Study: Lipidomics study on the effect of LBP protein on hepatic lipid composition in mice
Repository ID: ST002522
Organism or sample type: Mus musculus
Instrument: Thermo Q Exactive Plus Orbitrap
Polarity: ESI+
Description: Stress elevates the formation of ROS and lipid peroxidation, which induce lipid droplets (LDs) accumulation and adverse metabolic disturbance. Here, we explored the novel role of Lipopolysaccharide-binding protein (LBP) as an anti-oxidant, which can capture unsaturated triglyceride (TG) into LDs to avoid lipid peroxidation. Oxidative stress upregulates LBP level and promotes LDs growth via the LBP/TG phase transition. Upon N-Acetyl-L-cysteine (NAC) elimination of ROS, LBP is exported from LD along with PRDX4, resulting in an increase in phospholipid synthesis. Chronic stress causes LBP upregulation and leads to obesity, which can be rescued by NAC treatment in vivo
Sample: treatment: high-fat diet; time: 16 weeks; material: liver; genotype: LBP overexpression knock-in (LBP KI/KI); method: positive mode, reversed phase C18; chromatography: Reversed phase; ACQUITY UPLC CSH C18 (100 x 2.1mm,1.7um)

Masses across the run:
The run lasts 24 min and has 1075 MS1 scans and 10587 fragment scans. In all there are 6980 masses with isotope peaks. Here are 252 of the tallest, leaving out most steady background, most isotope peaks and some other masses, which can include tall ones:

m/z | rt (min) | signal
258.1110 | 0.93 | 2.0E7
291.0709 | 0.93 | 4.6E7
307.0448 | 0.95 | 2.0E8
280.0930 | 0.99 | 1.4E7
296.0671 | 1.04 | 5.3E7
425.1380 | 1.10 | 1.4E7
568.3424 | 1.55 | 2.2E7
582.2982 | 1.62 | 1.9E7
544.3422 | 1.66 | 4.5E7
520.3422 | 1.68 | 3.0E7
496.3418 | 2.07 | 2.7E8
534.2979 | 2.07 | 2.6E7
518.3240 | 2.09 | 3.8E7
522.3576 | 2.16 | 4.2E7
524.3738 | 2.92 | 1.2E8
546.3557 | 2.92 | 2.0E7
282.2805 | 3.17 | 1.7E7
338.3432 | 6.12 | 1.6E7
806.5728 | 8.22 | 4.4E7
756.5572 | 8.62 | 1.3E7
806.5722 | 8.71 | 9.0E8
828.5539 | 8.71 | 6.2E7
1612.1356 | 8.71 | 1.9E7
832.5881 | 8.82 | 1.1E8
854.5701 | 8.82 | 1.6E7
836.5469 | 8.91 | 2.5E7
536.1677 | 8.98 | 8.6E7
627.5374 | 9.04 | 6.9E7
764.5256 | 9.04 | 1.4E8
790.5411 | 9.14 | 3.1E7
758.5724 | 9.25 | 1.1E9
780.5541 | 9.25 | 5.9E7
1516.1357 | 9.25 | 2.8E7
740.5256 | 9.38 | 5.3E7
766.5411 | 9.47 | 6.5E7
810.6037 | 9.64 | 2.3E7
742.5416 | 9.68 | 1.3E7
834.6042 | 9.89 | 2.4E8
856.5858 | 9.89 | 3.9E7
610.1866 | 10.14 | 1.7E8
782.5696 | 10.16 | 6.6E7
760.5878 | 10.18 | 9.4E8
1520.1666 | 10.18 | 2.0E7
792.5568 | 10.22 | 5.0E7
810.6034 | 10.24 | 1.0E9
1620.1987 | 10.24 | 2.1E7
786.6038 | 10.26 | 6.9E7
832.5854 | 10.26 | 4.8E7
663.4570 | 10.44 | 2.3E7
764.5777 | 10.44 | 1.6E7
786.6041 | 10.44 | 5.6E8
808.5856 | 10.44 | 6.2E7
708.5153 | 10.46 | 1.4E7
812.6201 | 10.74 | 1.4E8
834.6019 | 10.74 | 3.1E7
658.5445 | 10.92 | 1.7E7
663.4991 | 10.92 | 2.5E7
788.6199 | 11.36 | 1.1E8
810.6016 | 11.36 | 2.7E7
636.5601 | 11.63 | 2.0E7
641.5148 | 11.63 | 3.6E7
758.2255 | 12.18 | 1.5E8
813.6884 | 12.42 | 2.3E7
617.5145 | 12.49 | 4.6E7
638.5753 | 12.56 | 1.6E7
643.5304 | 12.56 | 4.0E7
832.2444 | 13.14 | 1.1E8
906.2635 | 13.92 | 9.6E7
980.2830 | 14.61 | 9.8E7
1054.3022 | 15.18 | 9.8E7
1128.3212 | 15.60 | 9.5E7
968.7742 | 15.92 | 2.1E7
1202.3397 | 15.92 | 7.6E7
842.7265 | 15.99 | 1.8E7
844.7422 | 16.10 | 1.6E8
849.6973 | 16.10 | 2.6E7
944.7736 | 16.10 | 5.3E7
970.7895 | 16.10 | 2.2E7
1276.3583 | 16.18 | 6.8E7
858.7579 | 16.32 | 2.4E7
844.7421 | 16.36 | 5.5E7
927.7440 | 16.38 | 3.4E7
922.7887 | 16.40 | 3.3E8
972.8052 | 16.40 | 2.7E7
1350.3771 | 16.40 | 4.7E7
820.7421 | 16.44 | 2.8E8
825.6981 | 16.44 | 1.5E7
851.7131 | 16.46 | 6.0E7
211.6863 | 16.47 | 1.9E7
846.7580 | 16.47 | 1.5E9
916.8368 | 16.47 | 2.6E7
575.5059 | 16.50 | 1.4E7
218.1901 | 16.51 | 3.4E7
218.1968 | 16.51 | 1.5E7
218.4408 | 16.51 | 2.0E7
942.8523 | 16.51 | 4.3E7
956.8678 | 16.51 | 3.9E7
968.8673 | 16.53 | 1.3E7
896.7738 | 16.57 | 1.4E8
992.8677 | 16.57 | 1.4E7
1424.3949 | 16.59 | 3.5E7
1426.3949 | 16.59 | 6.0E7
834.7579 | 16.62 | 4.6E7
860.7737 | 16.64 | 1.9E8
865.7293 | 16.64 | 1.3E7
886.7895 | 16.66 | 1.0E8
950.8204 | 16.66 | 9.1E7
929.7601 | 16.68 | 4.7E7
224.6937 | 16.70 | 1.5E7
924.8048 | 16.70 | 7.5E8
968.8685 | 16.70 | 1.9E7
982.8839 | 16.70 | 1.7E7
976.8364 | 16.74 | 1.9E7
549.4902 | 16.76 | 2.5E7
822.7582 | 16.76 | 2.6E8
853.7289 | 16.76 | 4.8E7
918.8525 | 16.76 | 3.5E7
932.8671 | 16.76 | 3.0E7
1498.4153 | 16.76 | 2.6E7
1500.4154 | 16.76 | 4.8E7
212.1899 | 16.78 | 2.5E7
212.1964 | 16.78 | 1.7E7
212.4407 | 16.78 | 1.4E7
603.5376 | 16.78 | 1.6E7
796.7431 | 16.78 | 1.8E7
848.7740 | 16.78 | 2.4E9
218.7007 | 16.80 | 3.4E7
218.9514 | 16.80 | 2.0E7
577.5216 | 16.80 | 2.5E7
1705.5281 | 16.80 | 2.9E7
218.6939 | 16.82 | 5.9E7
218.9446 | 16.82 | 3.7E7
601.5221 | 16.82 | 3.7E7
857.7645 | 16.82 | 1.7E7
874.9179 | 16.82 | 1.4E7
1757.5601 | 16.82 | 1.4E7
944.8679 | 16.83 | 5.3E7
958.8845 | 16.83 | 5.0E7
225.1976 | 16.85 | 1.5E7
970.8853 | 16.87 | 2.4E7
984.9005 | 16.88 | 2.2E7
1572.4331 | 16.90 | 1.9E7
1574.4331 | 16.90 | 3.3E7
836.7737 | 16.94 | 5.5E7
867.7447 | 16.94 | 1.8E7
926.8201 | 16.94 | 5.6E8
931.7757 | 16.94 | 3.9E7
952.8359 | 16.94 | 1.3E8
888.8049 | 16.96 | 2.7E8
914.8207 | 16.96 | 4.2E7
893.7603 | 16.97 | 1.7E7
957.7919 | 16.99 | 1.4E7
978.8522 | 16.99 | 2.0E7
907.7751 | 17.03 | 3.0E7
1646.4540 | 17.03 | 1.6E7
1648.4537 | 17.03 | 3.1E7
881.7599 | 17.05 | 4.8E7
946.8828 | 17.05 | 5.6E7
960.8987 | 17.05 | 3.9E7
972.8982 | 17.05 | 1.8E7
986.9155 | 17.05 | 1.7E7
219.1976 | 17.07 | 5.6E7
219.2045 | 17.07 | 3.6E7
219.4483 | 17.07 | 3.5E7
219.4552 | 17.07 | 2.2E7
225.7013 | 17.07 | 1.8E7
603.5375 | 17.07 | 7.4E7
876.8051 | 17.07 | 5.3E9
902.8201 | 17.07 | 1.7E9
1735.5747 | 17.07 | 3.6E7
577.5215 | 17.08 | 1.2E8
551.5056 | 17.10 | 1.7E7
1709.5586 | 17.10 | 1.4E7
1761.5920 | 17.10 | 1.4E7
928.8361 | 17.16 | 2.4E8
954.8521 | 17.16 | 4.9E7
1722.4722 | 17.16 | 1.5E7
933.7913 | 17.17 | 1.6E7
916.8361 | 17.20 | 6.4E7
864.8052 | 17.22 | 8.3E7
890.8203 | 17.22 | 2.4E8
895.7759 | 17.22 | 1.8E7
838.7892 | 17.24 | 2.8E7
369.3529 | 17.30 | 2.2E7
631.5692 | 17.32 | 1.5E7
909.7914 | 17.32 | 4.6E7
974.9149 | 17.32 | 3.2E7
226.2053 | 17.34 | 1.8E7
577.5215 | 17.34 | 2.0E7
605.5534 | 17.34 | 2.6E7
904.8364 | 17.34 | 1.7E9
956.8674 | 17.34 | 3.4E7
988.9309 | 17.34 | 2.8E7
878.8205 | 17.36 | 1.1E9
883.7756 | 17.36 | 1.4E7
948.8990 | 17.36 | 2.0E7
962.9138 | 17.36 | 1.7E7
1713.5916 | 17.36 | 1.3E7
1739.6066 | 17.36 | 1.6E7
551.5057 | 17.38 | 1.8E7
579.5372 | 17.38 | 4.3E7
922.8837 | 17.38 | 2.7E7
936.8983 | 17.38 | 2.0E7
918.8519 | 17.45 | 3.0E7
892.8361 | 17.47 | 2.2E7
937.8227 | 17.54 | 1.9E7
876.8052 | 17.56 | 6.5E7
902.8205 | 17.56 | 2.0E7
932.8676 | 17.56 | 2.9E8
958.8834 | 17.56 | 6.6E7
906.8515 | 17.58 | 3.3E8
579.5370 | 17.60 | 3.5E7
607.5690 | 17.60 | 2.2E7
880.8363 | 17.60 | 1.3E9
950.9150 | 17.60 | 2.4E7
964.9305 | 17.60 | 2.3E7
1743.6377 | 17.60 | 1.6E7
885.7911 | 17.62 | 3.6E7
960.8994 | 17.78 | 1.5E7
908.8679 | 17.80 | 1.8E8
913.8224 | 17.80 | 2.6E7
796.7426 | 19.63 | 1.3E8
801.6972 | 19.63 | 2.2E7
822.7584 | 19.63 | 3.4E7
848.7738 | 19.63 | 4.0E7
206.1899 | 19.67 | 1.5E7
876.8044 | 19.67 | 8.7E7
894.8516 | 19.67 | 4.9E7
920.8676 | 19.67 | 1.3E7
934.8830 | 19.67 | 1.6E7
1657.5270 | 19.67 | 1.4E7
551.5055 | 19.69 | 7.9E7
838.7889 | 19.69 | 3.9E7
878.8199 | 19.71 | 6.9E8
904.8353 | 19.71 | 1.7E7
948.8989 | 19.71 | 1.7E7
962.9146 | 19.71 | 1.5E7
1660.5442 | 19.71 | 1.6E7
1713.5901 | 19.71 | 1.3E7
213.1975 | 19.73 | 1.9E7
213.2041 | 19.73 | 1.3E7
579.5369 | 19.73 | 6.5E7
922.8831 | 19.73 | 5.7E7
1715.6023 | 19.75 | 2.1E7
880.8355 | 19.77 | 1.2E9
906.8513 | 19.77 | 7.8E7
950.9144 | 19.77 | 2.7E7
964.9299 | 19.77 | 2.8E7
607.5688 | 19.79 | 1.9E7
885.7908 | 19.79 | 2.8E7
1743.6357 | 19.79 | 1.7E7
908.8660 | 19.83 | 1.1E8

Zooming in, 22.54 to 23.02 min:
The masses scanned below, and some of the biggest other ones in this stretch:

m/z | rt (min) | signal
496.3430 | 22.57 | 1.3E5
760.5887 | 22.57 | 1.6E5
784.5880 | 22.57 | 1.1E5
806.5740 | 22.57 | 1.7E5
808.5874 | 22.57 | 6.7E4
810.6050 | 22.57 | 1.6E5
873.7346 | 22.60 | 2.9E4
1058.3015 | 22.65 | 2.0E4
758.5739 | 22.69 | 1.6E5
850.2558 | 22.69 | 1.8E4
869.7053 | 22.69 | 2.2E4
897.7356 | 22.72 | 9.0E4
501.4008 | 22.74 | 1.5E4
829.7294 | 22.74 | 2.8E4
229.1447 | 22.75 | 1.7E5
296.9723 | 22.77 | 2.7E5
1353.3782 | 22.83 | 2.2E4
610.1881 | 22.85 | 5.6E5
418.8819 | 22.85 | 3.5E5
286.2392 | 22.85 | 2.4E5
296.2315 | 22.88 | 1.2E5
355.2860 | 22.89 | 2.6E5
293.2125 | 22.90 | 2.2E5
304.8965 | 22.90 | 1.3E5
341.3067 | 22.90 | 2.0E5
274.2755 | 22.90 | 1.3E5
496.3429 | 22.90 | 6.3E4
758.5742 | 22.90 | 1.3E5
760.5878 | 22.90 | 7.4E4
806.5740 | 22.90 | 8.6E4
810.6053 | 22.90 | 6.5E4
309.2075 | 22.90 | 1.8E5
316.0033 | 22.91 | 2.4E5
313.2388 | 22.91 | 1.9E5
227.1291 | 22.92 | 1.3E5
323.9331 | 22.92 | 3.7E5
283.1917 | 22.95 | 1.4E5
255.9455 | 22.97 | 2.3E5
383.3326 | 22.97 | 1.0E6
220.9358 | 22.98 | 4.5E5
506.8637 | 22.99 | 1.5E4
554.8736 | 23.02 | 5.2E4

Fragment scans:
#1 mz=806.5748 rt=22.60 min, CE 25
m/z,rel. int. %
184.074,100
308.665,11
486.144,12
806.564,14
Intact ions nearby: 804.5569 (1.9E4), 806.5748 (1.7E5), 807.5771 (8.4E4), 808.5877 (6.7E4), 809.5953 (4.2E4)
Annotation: Ion formula probably C46H81NO8P+. Estimated probability 0.82. Class: Glycerophospholipids.

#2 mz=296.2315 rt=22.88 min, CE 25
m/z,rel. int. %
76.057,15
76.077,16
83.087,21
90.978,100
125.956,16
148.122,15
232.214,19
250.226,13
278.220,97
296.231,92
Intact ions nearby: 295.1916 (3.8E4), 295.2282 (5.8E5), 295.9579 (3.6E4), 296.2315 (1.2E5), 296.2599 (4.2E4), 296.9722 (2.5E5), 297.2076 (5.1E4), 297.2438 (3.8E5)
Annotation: The ion is C18H31O3+. What was isolated is the M+1 isotope of that ion.

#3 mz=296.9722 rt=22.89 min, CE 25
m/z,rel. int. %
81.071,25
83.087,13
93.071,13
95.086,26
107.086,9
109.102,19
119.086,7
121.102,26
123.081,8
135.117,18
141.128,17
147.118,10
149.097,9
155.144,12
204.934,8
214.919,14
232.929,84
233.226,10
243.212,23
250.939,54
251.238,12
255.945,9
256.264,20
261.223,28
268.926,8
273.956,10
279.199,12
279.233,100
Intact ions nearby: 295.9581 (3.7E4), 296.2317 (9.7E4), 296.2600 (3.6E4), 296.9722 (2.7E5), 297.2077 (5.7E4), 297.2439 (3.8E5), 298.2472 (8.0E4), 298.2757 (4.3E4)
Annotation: By mass alone: 95.086 C7H11+, 93.071 C7H9+, 83.087 C6H11+, 81.071 C6H9+. The spectrum may be mixed.

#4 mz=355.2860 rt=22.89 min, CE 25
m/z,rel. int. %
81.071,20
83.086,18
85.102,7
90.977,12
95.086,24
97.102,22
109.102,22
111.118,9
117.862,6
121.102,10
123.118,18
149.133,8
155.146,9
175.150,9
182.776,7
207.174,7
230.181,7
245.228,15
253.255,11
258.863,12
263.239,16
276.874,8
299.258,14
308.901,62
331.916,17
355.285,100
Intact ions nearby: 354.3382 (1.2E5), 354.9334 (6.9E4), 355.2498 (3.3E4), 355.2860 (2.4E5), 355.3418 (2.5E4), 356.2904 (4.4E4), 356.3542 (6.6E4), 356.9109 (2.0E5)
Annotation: The ion is C21H39O4+. Estimated probability 0.99.
Annotated peaks:
- 81.071 C6H9+
- 83.086 C6H11+
- 85.102 C6H13+
- 95.086 C7H11+
- 97.102 C7H13+
- 109.102 C8H13+
- 111.118 C8H15+
- 121.102 C9H13+
- 123.118 C9H15+
- 149.133 C11H17+
- 175.150 C13H19+
- 245.228 C18H29+
- 253.255 C17H33O+
- 263.239 C18H31O+ (loss of C3H8O3)
- 355.285 precursor

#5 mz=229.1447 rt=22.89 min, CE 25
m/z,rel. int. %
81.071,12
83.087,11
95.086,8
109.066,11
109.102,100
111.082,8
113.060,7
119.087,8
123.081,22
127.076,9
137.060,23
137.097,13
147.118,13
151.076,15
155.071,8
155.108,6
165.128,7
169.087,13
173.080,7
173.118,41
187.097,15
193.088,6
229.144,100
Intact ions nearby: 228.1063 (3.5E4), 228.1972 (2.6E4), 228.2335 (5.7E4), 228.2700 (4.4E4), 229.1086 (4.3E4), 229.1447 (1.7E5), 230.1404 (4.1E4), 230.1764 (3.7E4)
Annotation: Likely formula C12H20O4 ([M+H]+, ion C12H21O4+). Estimated probability 0.76.
Annotated peaks:
- 81.071 C6H9+
- 83.087 C6H11+
- 95.086 C7H11+
- 109.066 C7H9O+
- 109.102 C8H13+
- 111.082 C7H11O+
- 113.060 C6H9O2+
- 119.087 C9H11+
- 123.081 C8H11O+
- 127.076 C7H11O2+
- 137.097 C9H13O+ (loss of C3H8O3)
- 147.118 C11H15+
- 151.076 C9H11O2+
- 155.071 C8H11O3+ (loss of C4H10O)
- 155.108 C9H15O2+ (loss of C3H6O2)
- 165.128 C11H17O+ (loss of CH2O2 + H2O)
- 169.087 C9H13O3+ (loss of C3H8O)
- 173.118 C9H17O3+ (loss of C3H4O)
- 187.097 C9H15O4+ (loss of C3H6)
- 229.144 precursor

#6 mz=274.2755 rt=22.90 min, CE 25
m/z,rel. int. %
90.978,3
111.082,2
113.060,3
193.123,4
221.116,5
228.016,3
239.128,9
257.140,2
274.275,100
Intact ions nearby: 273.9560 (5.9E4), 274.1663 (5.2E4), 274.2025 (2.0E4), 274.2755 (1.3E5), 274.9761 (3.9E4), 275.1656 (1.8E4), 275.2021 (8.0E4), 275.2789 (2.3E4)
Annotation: Ion formula probably C16H36NO2+. The spectrum may be mixed.

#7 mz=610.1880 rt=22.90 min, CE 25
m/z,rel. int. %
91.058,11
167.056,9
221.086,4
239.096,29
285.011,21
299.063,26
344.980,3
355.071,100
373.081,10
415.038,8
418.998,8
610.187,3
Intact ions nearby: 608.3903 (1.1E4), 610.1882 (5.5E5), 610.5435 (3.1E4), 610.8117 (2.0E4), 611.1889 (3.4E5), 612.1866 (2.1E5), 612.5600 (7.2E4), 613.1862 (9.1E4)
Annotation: Reads as siloxane background ion. Estimated probability 0.95.

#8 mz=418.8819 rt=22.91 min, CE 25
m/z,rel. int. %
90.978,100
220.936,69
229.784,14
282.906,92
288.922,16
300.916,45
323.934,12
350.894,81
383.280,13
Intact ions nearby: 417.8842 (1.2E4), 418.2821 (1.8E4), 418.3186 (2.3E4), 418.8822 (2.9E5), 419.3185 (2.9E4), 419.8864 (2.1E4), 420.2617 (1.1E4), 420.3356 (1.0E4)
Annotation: Reads as inorganic or metal-containing ion. Estimated probability 0.80.

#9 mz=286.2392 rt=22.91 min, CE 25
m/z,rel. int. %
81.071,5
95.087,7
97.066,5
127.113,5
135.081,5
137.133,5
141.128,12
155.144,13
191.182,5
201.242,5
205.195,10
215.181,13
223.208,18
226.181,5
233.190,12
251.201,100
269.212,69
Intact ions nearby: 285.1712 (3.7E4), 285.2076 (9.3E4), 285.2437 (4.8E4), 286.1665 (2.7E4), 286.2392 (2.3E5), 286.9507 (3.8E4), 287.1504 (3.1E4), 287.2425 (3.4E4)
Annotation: Likely formula C16H28O3 ([M+NH4]+, ion C16H32NO3+).

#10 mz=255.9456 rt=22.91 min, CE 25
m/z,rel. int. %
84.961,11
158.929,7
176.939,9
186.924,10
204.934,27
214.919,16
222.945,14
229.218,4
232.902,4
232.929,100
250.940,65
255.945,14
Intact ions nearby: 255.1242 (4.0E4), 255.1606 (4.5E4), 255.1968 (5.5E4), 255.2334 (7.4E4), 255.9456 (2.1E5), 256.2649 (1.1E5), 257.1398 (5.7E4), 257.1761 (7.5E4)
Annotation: Reads as inorganic or metal-containing ion. Estimated probability 0.80. The spectrum may be mixed.

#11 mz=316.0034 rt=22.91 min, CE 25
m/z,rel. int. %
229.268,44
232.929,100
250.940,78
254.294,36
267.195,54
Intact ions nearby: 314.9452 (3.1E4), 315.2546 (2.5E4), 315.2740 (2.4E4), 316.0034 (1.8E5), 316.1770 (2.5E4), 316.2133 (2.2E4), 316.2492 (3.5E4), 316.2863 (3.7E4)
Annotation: Reads as inorganic or metal-containing ion. This scan alone may not settle the call. Estimated probability 0.78.

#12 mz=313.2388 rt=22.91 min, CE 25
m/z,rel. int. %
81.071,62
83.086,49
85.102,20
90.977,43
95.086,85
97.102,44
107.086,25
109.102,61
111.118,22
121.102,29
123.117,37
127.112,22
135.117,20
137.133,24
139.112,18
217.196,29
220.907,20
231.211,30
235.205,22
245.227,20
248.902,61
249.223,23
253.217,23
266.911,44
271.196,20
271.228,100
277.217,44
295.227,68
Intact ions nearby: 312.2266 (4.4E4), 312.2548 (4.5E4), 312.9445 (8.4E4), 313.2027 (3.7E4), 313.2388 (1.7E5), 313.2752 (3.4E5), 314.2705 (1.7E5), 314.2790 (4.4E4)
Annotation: The ion is C18H33O4+. Estimated probability 0.98. The spectrum may be mixed.
Annotated peaks:
- 81.071 C6H9+
- 83.086 C6H11+
- 85.102 C6H13+
- 95.086 C7H11+
- 97.102 C7H13+
- 107.086 C8H11+
- 109.102 C8H13+
- 111.118 C8H15+
- 121.102 C9H13+
- 123.117 C9H15+
- 127.112 C8H15O+
- 135.117 C10H15+
- 137.133 C10H17+
- 139.112 C9H15O+
- 217.196 C16H25+
- 249.223 C17H29O+ (loss of CH2O2 + H2O)
- 253.217 C16H29O2+ (loss of C2H4O2)

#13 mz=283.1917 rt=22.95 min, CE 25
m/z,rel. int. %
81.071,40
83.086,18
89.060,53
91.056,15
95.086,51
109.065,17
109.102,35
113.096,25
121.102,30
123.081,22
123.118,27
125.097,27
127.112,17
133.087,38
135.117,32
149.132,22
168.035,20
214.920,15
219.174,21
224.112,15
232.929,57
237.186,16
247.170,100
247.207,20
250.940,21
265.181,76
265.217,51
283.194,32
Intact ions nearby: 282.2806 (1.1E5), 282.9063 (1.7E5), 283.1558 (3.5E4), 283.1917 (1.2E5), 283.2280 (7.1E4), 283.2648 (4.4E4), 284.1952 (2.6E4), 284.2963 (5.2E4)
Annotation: Likely formula C16H26O4 ([M+H]+, ion C16H27O4+). Estimated probability 0.76. The spectrum may be mixed.
Annotated peaks:
- 81.071 C6H9+
- 83.086 C6H11+
- 91.056 C7H7+
- 95.086 C7H11+
- 109.065 C7H9O+
- 109.102 C8H13+
- 113.096 C7H13O+
- 121.102 C9H13+
- 123.081 C8H11O+
- 123.118 C9H15+
- 125.097 C8H13O+
- 135.117 C10H15+
- 237.186 C15H25O2+ (loss of CH2O2)
- 247.170 C16H23O2+ (loss of 2 H2O)
- 283.194 precursor

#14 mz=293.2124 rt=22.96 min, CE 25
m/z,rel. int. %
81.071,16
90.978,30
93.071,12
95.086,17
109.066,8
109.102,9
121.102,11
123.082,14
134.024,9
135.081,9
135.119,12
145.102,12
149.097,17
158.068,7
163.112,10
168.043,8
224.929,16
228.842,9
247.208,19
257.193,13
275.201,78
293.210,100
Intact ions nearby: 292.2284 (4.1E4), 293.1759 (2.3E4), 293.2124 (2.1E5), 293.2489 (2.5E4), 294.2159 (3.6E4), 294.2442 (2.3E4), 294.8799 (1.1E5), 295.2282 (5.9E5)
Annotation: Neutral losses: 2 H2O to 257.193, CH2O2 to 247.208. By mass alone: 149.097 C10H13O+, 145.102 C11H13+, 135.119 C10H15+, 123.082 C8H11O+, 121.102 C9H13+, 109.102 C8H13+, 109.066 C7H9O+, 95.086 C7H11+, 93.071 C7H9+, 81.071 C6H9+.

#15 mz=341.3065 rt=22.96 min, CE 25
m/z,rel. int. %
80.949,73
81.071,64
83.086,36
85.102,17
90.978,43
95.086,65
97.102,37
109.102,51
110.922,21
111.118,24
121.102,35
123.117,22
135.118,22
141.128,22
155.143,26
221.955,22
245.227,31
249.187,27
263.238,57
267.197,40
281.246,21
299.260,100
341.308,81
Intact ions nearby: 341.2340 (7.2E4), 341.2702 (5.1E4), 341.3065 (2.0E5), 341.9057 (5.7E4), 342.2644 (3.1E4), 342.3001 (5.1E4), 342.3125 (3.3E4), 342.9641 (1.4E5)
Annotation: Likely formula C21H40O3 ([M+H]+, ion C21H41O3+). Estimated probability 0.80. The spectrum may be mixed.
Annotated peaks:
- 81.071 C6H9+
- 83.086 C6H11+
- 85.102 C6H13+
- 95.086 C7H11+
- 97.102 C7H13+
- 109.102 C8H13+
- 111.118 C8H15+
- 121.102 C9H13+
- 123.117 C9H15+
- 135.118 C10H15+
- 141.128 C9H17O+
- 155.143 C10H19O+
- 299.260 C18H35O3+ (loss of C3H6)
- 341.308 precursor

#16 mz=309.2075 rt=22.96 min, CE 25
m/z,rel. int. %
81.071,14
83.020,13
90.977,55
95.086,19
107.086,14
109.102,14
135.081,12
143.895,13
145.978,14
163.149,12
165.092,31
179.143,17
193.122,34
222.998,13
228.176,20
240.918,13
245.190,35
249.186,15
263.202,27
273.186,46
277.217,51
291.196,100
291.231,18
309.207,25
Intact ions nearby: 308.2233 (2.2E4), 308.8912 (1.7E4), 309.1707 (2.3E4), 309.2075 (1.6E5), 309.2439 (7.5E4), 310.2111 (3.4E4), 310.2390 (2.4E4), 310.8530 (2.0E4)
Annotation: The ion is C18H29O4+. This ion alone may not settle the call. The spectrum may be mixed.

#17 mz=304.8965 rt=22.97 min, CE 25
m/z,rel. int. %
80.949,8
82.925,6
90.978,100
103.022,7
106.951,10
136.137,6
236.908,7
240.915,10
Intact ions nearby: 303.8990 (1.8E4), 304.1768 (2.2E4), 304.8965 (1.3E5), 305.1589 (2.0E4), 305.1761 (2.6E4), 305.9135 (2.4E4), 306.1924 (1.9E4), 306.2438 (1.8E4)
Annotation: Reads as inorganic or metal-containing ion. This scan alone may not settle the call. Estimated probability 0.78.

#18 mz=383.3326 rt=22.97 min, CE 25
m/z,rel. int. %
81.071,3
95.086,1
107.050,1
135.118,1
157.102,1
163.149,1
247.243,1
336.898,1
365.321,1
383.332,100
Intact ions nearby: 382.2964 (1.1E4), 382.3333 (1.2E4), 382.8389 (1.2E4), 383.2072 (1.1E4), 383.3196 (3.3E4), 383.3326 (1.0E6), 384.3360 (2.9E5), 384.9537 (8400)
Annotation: [M+H]+ of C27H42O; best candidate, uncertain: 3,5-cholestadien-7-one, CC(C)CCCC(C)C1CCC2C3C(=O)C=C4C=CCCC4(C)C3CCC12C. Estimated probability 0.51.
Annotated peaks:
- 81.071 C6H9+
- 95.086 C7H11+
- 107.050 C7H7O+
- 135.118 C10H15+
- 157.102 C12H13+
- 163.149 C12H19+
- 383.332 precursor
Candidates, with the chance of each:
- 3,5-cholestadien-7-one, CC(C)CCCC(C)C1CCC2C3C(=O)C=C4C=CCCC4(C)C3CCC12C as [M+H]+: 51%
- CC(C)CCCC(C)C1CCC2C3=CC=C4CC(=O)CCC4(C)C3CCC21C as [M+H]+: 13%
- 7-Oxocholesterol, CC(C)CCCC(C)C1CCC2C3C(=O)C=C4CC(O)CCC4(C)C3CCC12C as [M+H-H2O]+: 4%
- CC(C)CCCC(C)C1CCC2C3C(C=O)=C4C=CCCC4(C)C3CCC12C as [M+H]+: 4%
- not listed: 28%

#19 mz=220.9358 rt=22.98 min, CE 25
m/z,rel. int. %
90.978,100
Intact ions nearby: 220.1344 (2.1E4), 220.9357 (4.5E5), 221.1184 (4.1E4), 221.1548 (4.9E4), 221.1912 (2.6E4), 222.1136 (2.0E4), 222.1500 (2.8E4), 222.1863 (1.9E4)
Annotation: Reads as inorganic or metal-containing ion. Estimated probability 0.65.

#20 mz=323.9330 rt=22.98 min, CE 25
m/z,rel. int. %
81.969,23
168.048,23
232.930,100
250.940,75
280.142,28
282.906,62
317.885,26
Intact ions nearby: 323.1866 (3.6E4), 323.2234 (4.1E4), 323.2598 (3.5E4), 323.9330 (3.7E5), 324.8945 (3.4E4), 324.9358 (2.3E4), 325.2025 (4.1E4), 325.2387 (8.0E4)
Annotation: Reads as inorganic or metal-containing ion. This scan alone may not settle the call. Estimated probability 0.78.

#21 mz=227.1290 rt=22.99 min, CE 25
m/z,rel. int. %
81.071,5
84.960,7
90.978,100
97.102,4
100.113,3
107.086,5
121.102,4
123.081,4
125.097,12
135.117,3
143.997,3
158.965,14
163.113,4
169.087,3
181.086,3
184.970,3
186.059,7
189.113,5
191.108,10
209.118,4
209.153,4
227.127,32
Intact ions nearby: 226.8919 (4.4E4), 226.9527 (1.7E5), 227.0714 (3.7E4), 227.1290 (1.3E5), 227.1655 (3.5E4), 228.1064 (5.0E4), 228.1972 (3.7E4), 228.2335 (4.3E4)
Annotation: Ion formula probably C12H19O4+. Possibly formed in the source. Much of the strong signal is not assigned to this ion. The spectrum may be mixed.

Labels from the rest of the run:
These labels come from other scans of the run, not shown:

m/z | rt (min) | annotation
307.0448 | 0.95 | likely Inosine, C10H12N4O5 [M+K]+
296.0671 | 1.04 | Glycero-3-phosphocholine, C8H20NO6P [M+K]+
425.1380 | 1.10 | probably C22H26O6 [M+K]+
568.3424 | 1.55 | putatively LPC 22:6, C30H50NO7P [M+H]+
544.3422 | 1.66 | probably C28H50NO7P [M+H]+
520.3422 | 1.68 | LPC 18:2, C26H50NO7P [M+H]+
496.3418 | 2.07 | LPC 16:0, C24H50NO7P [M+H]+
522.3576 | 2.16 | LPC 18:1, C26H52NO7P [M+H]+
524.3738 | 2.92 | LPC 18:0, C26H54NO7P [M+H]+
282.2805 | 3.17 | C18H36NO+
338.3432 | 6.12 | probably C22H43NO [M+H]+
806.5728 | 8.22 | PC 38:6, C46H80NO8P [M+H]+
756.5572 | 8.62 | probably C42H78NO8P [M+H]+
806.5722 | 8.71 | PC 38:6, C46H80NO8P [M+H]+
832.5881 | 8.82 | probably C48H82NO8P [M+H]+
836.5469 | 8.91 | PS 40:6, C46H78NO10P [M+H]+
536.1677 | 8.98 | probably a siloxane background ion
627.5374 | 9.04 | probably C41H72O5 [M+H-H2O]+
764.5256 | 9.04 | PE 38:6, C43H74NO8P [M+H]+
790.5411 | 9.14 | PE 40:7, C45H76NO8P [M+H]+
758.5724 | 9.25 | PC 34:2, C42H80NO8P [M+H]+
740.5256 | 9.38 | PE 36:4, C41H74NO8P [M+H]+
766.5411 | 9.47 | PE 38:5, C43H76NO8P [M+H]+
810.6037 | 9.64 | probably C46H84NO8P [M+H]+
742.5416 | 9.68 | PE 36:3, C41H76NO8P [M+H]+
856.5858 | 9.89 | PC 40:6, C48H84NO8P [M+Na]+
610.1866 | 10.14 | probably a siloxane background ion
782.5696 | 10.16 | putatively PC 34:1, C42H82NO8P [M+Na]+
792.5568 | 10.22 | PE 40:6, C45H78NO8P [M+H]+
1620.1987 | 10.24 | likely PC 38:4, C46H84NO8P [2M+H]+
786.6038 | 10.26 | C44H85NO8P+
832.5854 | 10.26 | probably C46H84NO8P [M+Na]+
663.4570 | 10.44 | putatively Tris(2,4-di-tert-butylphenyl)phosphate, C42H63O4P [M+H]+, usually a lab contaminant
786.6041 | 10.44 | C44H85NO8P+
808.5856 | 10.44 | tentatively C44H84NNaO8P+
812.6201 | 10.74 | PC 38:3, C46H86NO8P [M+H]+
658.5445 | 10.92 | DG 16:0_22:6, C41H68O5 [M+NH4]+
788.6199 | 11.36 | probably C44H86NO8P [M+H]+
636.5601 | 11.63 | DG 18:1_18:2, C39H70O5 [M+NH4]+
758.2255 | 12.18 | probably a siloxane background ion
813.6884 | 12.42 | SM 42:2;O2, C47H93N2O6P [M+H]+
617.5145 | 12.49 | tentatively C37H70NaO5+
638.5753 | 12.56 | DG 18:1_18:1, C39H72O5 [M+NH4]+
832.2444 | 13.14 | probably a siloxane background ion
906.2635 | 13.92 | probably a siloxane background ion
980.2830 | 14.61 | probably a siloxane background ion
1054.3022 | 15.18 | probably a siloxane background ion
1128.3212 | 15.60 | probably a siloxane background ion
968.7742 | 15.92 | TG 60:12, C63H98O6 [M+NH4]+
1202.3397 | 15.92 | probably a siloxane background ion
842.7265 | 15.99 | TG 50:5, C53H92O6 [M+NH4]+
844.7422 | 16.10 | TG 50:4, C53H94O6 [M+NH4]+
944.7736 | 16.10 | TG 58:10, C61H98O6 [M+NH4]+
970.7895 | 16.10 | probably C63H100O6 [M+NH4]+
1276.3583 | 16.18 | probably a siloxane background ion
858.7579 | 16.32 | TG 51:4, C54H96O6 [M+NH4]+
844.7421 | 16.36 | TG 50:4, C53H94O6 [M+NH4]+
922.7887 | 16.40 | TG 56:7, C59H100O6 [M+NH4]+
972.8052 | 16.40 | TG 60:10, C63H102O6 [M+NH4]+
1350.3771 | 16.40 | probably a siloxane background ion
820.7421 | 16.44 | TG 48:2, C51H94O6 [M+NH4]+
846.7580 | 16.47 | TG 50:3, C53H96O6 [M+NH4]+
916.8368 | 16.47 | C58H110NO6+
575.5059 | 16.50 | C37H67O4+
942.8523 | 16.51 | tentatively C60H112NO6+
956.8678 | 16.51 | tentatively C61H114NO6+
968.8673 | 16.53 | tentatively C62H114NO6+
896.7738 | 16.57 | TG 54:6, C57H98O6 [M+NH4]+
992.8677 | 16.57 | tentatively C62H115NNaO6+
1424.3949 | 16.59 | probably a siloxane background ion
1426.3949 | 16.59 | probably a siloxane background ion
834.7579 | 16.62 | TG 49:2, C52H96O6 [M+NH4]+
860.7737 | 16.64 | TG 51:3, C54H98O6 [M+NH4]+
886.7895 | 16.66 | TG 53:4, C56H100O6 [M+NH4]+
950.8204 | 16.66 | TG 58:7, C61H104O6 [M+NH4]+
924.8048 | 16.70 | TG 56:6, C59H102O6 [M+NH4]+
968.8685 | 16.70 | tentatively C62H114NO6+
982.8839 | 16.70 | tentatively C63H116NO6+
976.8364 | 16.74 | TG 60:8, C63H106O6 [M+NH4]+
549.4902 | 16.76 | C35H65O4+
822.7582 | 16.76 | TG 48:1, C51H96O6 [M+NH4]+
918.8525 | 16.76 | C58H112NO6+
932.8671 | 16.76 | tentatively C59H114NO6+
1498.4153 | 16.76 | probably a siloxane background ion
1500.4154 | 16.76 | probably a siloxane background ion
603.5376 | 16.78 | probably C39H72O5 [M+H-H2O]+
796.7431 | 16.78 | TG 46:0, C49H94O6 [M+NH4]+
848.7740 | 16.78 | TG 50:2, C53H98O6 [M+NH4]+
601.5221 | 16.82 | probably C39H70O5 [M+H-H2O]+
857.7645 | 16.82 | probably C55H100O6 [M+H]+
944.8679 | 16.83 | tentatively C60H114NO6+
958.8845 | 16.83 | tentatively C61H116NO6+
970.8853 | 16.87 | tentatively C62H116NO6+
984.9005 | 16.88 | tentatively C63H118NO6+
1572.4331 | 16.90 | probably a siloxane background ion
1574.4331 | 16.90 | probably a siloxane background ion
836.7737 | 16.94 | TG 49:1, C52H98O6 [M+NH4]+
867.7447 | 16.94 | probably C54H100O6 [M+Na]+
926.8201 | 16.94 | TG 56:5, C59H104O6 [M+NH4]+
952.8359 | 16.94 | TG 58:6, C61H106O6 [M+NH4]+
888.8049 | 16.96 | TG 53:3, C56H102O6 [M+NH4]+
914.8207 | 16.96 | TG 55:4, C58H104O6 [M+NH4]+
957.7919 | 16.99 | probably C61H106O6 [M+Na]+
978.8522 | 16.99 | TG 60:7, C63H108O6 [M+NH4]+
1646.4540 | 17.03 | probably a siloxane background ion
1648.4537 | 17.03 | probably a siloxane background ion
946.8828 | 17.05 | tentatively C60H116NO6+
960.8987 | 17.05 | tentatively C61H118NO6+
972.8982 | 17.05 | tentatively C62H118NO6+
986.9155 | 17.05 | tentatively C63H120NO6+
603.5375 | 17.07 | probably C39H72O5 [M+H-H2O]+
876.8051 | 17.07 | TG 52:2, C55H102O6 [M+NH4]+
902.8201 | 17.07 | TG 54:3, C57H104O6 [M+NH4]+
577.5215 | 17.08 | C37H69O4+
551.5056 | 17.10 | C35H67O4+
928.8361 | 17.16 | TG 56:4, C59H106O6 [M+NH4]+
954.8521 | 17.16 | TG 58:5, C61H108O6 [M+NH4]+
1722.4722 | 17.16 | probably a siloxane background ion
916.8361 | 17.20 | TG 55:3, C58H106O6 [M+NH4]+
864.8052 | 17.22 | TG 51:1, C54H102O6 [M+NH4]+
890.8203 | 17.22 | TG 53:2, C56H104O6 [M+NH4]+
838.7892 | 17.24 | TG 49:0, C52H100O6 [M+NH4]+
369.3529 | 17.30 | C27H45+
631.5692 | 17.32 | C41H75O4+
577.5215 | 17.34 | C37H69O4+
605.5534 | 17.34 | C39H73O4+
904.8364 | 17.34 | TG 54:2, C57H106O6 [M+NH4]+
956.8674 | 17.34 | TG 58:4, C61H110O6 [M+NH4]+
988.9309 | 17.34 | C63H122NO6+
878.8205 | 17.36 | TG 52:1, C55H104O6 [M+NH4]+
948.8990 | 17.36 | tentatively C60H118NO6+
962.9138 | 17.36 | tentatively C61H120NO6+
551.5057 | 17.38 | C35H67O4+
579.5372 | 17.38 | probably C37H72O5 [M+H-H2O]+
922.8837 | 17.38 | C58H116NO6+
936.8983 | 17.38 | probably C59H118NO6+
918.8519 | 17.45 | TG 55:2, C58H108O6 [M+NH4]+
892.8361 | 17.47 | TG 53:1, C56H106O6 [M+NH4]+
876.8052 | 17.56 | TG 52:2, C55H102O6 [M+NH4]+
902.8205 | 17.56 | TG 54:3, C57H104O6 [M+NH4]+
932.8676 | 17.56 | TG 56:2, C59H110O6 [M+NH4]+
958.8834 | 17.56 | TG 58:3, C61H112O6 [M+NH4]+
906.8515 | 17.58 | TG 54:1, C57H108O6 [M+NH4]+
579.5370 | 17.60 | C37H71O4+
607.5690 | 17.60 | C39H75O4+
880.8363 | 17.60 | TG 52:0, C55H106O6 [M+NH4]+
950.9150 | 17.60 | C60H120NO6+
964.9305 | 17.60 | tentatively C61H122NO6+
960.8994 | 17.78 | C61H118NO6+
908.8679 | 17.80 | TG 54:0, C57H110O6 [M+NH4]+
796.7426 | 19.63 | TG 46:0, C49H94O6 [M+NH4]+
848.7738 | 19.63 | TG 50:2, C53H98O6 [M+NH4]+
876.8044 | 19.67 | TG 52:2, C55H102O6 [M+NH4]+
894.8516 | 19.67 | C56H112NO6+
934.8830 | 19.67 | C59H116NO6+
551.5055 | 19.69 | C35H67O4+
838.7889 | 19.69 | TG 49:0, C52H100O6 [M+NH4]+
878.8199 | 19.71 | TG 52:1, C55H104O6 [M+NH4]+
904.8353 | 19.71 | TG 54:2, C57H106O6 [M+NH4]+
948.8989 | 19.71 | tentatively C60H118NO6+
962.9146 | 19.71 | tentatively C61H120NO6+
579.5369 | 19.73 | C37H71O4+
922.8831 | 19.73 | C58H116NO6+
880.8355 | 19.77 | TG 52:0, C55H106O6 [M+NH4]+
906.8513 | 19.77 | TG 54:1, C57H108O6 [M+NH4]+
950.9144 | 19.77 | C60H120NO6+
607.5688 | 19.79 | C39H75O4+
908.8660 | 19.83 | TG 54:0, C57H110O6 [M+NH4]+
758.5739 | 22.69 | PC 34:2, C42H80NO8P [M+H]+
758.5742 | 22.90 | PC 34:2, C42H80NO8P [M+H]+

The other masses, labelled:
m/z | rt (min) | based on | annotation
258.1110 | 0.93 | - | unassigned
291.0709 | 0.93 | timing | probably [M+Na]+ of the molecule that gives 307.0448 (likely Inosine)
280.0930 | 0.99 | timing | probably [M+Na]+ of the molecule that gives 296.0671 (Glycero-3-phosphocholine)
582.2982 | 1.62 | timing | probably [M+K]+ of the molecule that gives 544.3422 (C28H50NO7P)
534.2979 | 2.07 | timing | probably [M+K]+ of the molecule that gives 496.3418 (LPC 16:0)
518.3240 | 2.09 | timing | probably [M+Na]+ of the molecule that gives 496.3418 (LPC 16:0)
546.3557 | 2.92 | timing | probably [M+Na]+ of the molecule that gives 524.3738 (LPC 18:0)
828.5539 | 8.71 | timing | probably [M+Na]+ of the molecule that gives 806.5722 (PC 38:6)
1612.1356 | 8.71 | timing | probably [2M+H]+ of the molecule that gives 806.5722 (PC 38:6)
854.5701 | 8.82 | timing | probably [M+Na]+ of the molecule that gives 832.5881 (C48H82NO8P)
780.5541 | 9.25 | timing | probably [M+Na]+ of the molecule that gives 758.5724 (PC 34:2)
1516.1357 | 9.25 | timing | probably [2M+H]+ of the molecule that gives 758.5724 (PC 34:2)
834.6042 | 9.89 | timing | probably [M+H]+ of the molecule that gives 856.5858 (PC 40:6)
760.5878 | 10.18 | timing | probably [M+H]+ of the molecule that gives 782.5696 (putatively PC 34:1)
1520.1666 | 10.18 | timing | probably [2M+H]+ of the molecule that gives 782.5696 (putatively PC 34:1)
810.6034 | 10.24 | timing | probably [M+H]+ of the molecule that gives 1620.1987 (likely PC 38:4)
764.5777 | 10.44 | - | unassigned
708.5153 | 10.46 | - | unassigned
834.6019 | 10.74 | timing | probably [M+Na]+ of the molecule that gives 812.6201 (PC 38:3)
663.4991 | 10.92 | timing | probably [M+Na]+ of the molecule that gives 658.5445 (DG 16:0_22:6)
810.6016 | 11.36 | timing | probably [M+Na]+ of the molecule that gives 788.6199 (C44H86NO8P)
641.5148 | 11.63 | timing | probably [M+Na]+ of the molecule that gives 636.5601 (DG 18:1_18:2)
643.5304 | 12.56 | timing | probably [M+Na]+ of the molecule that gives 638.5753 (DG 18:1_18:1)
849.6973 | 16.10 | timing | probably [M+Na]+ of the molecule that gives 844.7422 (TG 50:4)
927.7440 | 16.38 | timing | probably [M+Na]+ of the molecule that gives 922.7887 (TG 56:7)
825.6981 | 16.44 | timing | probably [M+Na]+ of the molecule that gives 820.7421 (TG 48:2)
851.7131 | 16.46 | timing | probably [M+Na]+ of the molecule that gives 846.7580 (TG 50:3)
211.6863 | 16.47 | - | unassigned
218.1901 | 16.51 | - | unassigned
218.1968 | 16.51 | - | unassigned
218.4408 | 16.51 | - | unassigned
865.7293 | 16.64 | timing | probably [M+Na]+ of the molecule that gives 860.7737 (TG 51:3)
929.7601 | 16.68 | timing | probably [M+Na]+ of the molecule that gives 924.8048 (TG 56:6)
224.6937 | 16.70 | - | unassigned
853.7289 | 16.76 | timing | probably [M+Na]+ of the molecule that gives 848.7740 (TG 50:2)
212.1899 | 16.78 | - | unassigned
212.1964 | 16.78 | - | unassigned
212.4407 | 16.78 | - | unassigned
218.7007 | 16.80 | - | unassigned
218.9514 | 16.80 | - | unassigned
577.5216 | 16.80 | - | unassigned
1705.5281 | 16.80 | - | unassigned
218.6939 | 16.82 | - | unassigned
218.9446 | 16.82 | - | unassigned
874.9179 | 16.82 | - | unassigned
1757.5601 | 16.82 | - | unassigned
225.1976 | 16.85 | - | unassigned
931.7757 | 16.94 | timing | probably [M+Na]+ of the molecule that gives 926.8201 (TG 56:5)
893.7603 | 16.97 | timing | probably [M+Na]+ of the molecule that gives 888.8049 (TG 53:3)
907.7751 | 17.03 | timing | probably [M+Na]+ of the molecule that gives 902.8201 (TG 54:3)
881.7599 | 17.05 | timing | probably [M+Na]+ of the molecule that gives 876.8051 (TG 52:2)
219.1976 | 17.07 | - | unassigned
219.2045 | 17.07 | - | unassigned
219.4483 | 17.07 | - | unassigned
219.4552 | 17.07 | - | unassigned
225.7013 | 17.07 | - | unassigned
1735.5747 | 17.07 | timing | probably [2M+NH4]+ of the molecule that gives 876.8051 (TG 52:2)
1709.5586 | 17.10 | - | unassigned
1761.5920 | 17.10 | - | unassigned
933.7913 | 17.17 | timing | probably [M+Na]+ of the molecule that gives 928.8361 (TG 56:4)
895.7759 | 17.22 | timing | probably [M+Na]+ of the molecule that gives 890.8203 (TG 53:2)
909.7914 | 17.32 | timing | probably [M+Na]+ of the molecule that gives 904.8364 (TG 54:2)
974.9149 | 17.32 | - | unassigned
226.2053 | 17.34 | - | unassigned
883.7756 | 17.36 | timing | probably [M+Na]+ of the molecule that gives 878.8205 (TG 52:1)
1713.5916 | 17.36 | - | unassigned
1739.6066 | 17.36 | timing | probably [2M+NH4]+ of the molecule that gives 878.8205 (TG 52:1)
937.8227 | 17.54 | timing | probably [M+Na]+ of the molecule that gives 932.8676 (TG 56:2)
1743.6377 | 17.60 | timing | probably [2M+NH4]+ of the molecule that gives 880.8363 (TG 52:0)
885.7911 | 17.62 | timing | probably [M+Na]+ of the molecule that gives 880.8363 (TG 52:0)
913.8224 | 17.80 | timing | probably [M+Na]+ of the molecule that gives 908.8679 (TG 54:0)
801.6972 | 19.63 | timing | probably [M+Na]+ of the molecule that gives 796.7426 (TG 46:0)
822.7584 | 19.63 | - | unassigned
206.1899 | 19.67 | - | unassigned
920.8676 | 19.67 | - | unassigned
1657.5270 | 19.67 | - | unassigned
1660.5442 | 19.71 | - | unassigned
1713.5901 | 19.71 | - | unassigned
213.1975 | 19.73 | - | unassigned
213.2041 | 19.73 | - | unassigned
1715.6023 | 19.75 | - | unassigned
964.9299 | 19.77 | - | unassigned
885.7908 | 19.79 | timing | probably [M+Na]+ of the molecule that gives 880.8355 (TG 52:0)
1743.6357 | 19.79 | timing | probably [2M+NH4]+ of the molecule that gives 880.8355 (TG 52:0)
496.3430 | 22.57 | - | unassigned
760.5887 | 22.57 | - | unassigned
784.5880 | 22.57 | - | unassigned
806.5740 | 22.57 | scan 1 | tentatively C46H81NO8P+
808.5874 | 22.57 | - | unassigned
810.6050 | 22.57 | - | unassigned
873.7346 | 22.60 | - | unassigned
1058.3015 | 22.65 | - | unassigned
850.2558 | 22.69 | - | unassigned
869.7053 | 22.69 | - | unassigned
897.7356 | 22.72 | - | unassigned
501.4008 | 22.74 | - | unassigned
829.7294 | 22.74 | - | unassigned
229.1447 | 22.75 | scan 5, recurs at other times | probably C12H20O4 [M+H]+ (perhaps background, or a peak's tail)
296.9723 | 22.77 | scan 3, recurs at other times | unassigned (perhaps background, or a peak's tail)
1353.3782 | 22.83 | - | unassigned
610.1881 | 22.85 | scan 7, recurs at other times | probably a siloxane background ion (perhaps background, or a peak's tail)
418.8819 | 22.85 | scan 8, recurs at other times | probably an inorganic or metal-containing ion (perhaps background, or a peak's tail)
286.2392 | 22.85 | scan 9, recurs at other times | probably C16H28O3 [M+NH4]+ (perhaps background, or a peak's tail)
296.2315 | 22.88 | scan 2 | perhaps an isotope peak of C18H31O3+
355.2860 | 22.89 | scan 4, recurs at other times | C21H39O4+ (perhaps background, or a peak's tail)
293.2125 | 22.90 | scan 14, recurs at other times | unassigned (perhaps background, or a peak's tail)
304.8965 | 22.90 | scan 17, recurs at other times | probably an inorganic or metal-containing ion (perhaps background, or a peak's tail)
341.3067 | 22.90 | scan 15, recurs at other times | probably C21H40O3 [M+H]+ (the spectrum may be mixed) (perhaps background, or a peak's tail)
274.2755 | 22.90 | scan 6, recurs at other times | tentatively C16H36NO2+ (the spectrum may be mixed) (perhaps background, or a peak's tail)
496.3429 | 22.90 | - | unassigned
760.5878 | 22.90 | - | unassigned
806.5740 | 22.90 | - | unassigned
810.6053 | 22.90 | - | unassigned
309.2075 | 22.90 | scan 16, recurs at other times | probably C18H29O4+ (the spectrum may be mixed) (perhaps background, or a peak's tail)
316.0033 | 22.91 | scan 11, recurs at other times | probably an inorganic or metal-containing ion (perhaps background, or a peak's tail)
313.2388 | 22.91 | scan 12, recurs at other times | C18H33O4+ (the spectrum may be mixed) (perhaps background, or a peak's tail)
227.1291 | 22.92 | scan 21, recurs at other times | tentatively C12H19O4+ (the spectrum may be mixed) (perhaps background, or a peak's tail)
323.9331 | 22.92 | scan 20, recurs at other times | probably an inorganic or metal-containing ion (perhaps background, or a peak's tail)
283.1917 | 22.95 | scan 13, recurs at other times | probably C16H26O4 [M+H]+ (the spectrum may be mixed) (perhaps background, or a peak's tail)
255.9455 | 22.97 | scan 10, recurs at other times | probably an inorganic or metal-containing ion (perhaps background, or a peak's tail)
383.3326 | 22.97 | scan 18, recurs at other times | tentatively 3,5-cholestadien-7-one, C27H42O [M+H]+ (perhaps background, or a peak's tail)
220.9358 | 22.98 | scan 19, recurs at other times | probably an inorganic or metal-containing ion (perhaps background, or a peak's tail)
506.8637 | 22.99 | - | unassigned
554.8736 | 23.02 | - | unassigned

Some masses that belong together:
- At 0.95 min, 2 masses probably come from one molecule, likely Inosine (C10H12N4O5): 307.0448 [M+K]+ and 291.0709 [M+Na]+.
- At 1.04 min, 2 masses probably come from one molecule, Glycero-3-phosphocholine (C8H20NO6P): 296.0671 [M+K]+ and 280.0930 [M+Na]+.
- At 1.66 min, 2 masses probably come from one molecule, C28H50NO7P: 544.3422 [M+H]+ and 582.2982 [M+K]+.
- At 2.07 min, 3 masses probably come from one molecule, LPC 16:0 (C24H50NO7P): 496.3418 [M+H]+, 518.3240 [M+Na]+ and 534.2979 [M+K]+.
- At 2.92 min, 2 masses probably come from one molecule, LPC 18:0 (C26H54NO7P): 524.3738 [M+H]+ and 546.3557 [M+Na]+.
- At 8.71 min, 3 masses probably come from one molecule, PC 38:6 (C46H80NO8P): 806.5722 [M+H]+, 828.5539 [M+Na]+ and 1612.1356 [2M+H]+.
- At 8.82 min, 2 masses probably come from one molecule, C48H82NO8P: 832.5881 [M+H]+ and 854.5701 [M+Na]+.
- At 9.25 min, 3 masses probably come from one molecule, PC 34:2 (C42H80NO8P): 758.5724 [M+H]+, 780.5541 [M+Na]+ and 1516.1357 [2M+H]+.
- At 9.89 min, 2 masses probably come from one molecule, PC 40:6 (C48H84NO8P): 856.5858 [M+Na]+ and 834.6042 [M+H]+.
- At 10.16 min, 3 masses probably come from one molecule, putatively PC 34:1 (C42H82NO8P): 782.5696 [M+Na]+, 760.5878 [M+H]+ and 1520.1666 [2M+H]+.
- At 10.24 min, 2 masses probably come from one molecule, likely PC 38:4 (C46H84NO8P): 1620.1987 [2M+H]+ and 810.6034 [M+H]+.
- At 10.74 min, 2 masses probably come from one molecule, PC 38:3 (C46H86NO8P): 812.6201 [M+H]+ and 834.6019 [M+Na]+.
- At 10.92 min, 2 masses probably come from one molecule, DG 16:0_22:6 (C41H68O5): 658.5445 [M+NH4]+ and 663.4991 [M+Na]+.
- At 11.36 min, 2 masses probably come from one molecule, C44H86NO8P: 788.6199 [M+H]+ and 810.6016 [M+Na]+.
- At 11.63 min, 2 masses probably come from one molecule, DG 18:1_18:2 (C39H70O5): 636.5601 [M+NH4]+ and 641.5148 [M+Na]+.
- At 12.56 min, 2 masses probably come from one molecule, DG 18:1_18:1 (C39H72O5): 638.5753 [M+NH4]+ and 643.5304 [M+Na]+.
- At 16.10 min, 2 masses probably come from one molecule, TG 50:4 (C53H94O6): 844.7422 [M+NH4]+ and 849.6973 [M+Na]+.
- At 16.40 min, 2 masses probably come from one molecule, TG 56:7 (C59H100O6): 922.7887 [M+NH4]+ and 927.7440 [M+Na]+.
- At 16.44 min, 2 masses probably come from one molecule, TG 48:2 (C51H94O6): 820.7421 [M+NH4]+ and 825.6981 [M+Na]+.
- At 16.47 min, 2 masses probably come from one molecule, TG 50:3 (C53H96O6): 846.7580 [M+NH4]+ and 851.7131 [M+Na]+.
- At 16.64 min, 2 masses probably come from one molecule, TG 51:3 (C54H98O6): 860.7737 [M+NH4]+ and 865.7293 [M+Na]+.
- At 16.70 min, 2 masses probably come from one molecule, TG 56:6 (C59H102O6): 924.8048 [M+NH4]+ and 929.7601 [M+Na]+.
- At 16.78 min, 2 masses probably come from one molecule, TG 50:2 (C53H98O6): 848.7740 [M+NH4]+ and 853.7289 [M+Na]+.
- At 16.94 min, 2 masses probably come from one molecule, TG 56:5 (C59H104O6): 926.8201 [M+NH4]+ and 931.7757 [M+Na]+.
- At 16.96 min, 2 masses probably come from one molecule, TG 53:3 (C56H102O6): 888.8049 [M+NH4]+ and 893.7603 [M+Na]+.
- At 17.07 min, 3 masses probably come from one molecule, TG 52:2 (C55H102O6): 876.8051 [M+NH4]+, 881.7599 [M+Na]+ and 1735.5747 [2M+NH4]+.
- At 17.07 min, 2 masses probably come from one molecule, TG 54:3 (C57H104O6): 902.8201 [M+NH4]+ and 907.7751 [M+Na]+.
- At 17.16 min, 2 masses probably come from one molecule, TG 56:4 (C59H106O6): 928.8361 [M+NH4]+ and 933.7913 [M+Na]+.
- At 17.22 min, 2 masses probably come from one molecule, TG 53:2 (C56H104O6): 890.8203 [M+NH4]+ and 895.7759 [M+Na]+.
- At 17.34 min, 2 masses probably come from one molecule, TG 54:2 (C57H106O6): 904.8364 [M+NH4]+ and 909.7914 [M+Na]+.
- At 17.36 min, 3 masses probably come from one molecule, TG 52:1 (C55H104O6): 878.8205 [M+NH4]+, 883.7756 [M+Na]+ and 1739.6066 [2M+NH4]+.
- At 17.56 min, 2 masses probably come from one molecule, TG 56:2 (C59H110O6): 932.8676 [M+NH4]+ and 937.8227 [M+Na]+.
- At 17.60 min, 3 masses probably come from one molecule, TG 52:0 (C55H106O6): 880.8363 [M+NH4]+, 885.7911 [M+Na]+ and 1743.6377 [2M+NH4]+.
- At 17.80 min, 2 masses probably come from one molecule, TG 54:0 (C57H110O6): 908.8679 [M+NH4]+ and 913.8224 [M+Na]+.
- At 19.63 min, 2 masses probably come from one molecule, TG 46:0 (C49H94O6): 796.7426 [M+NH4]+ and 801.6972 [M+Na]+.
- At 19.77 min, 3 masses probably come from one molecule, TG 52:0 (C55H106O6): 880.8355 [M+NH4]+, 885.7908 [M+Na]+ and 1743.6357 [2M+NH4]+.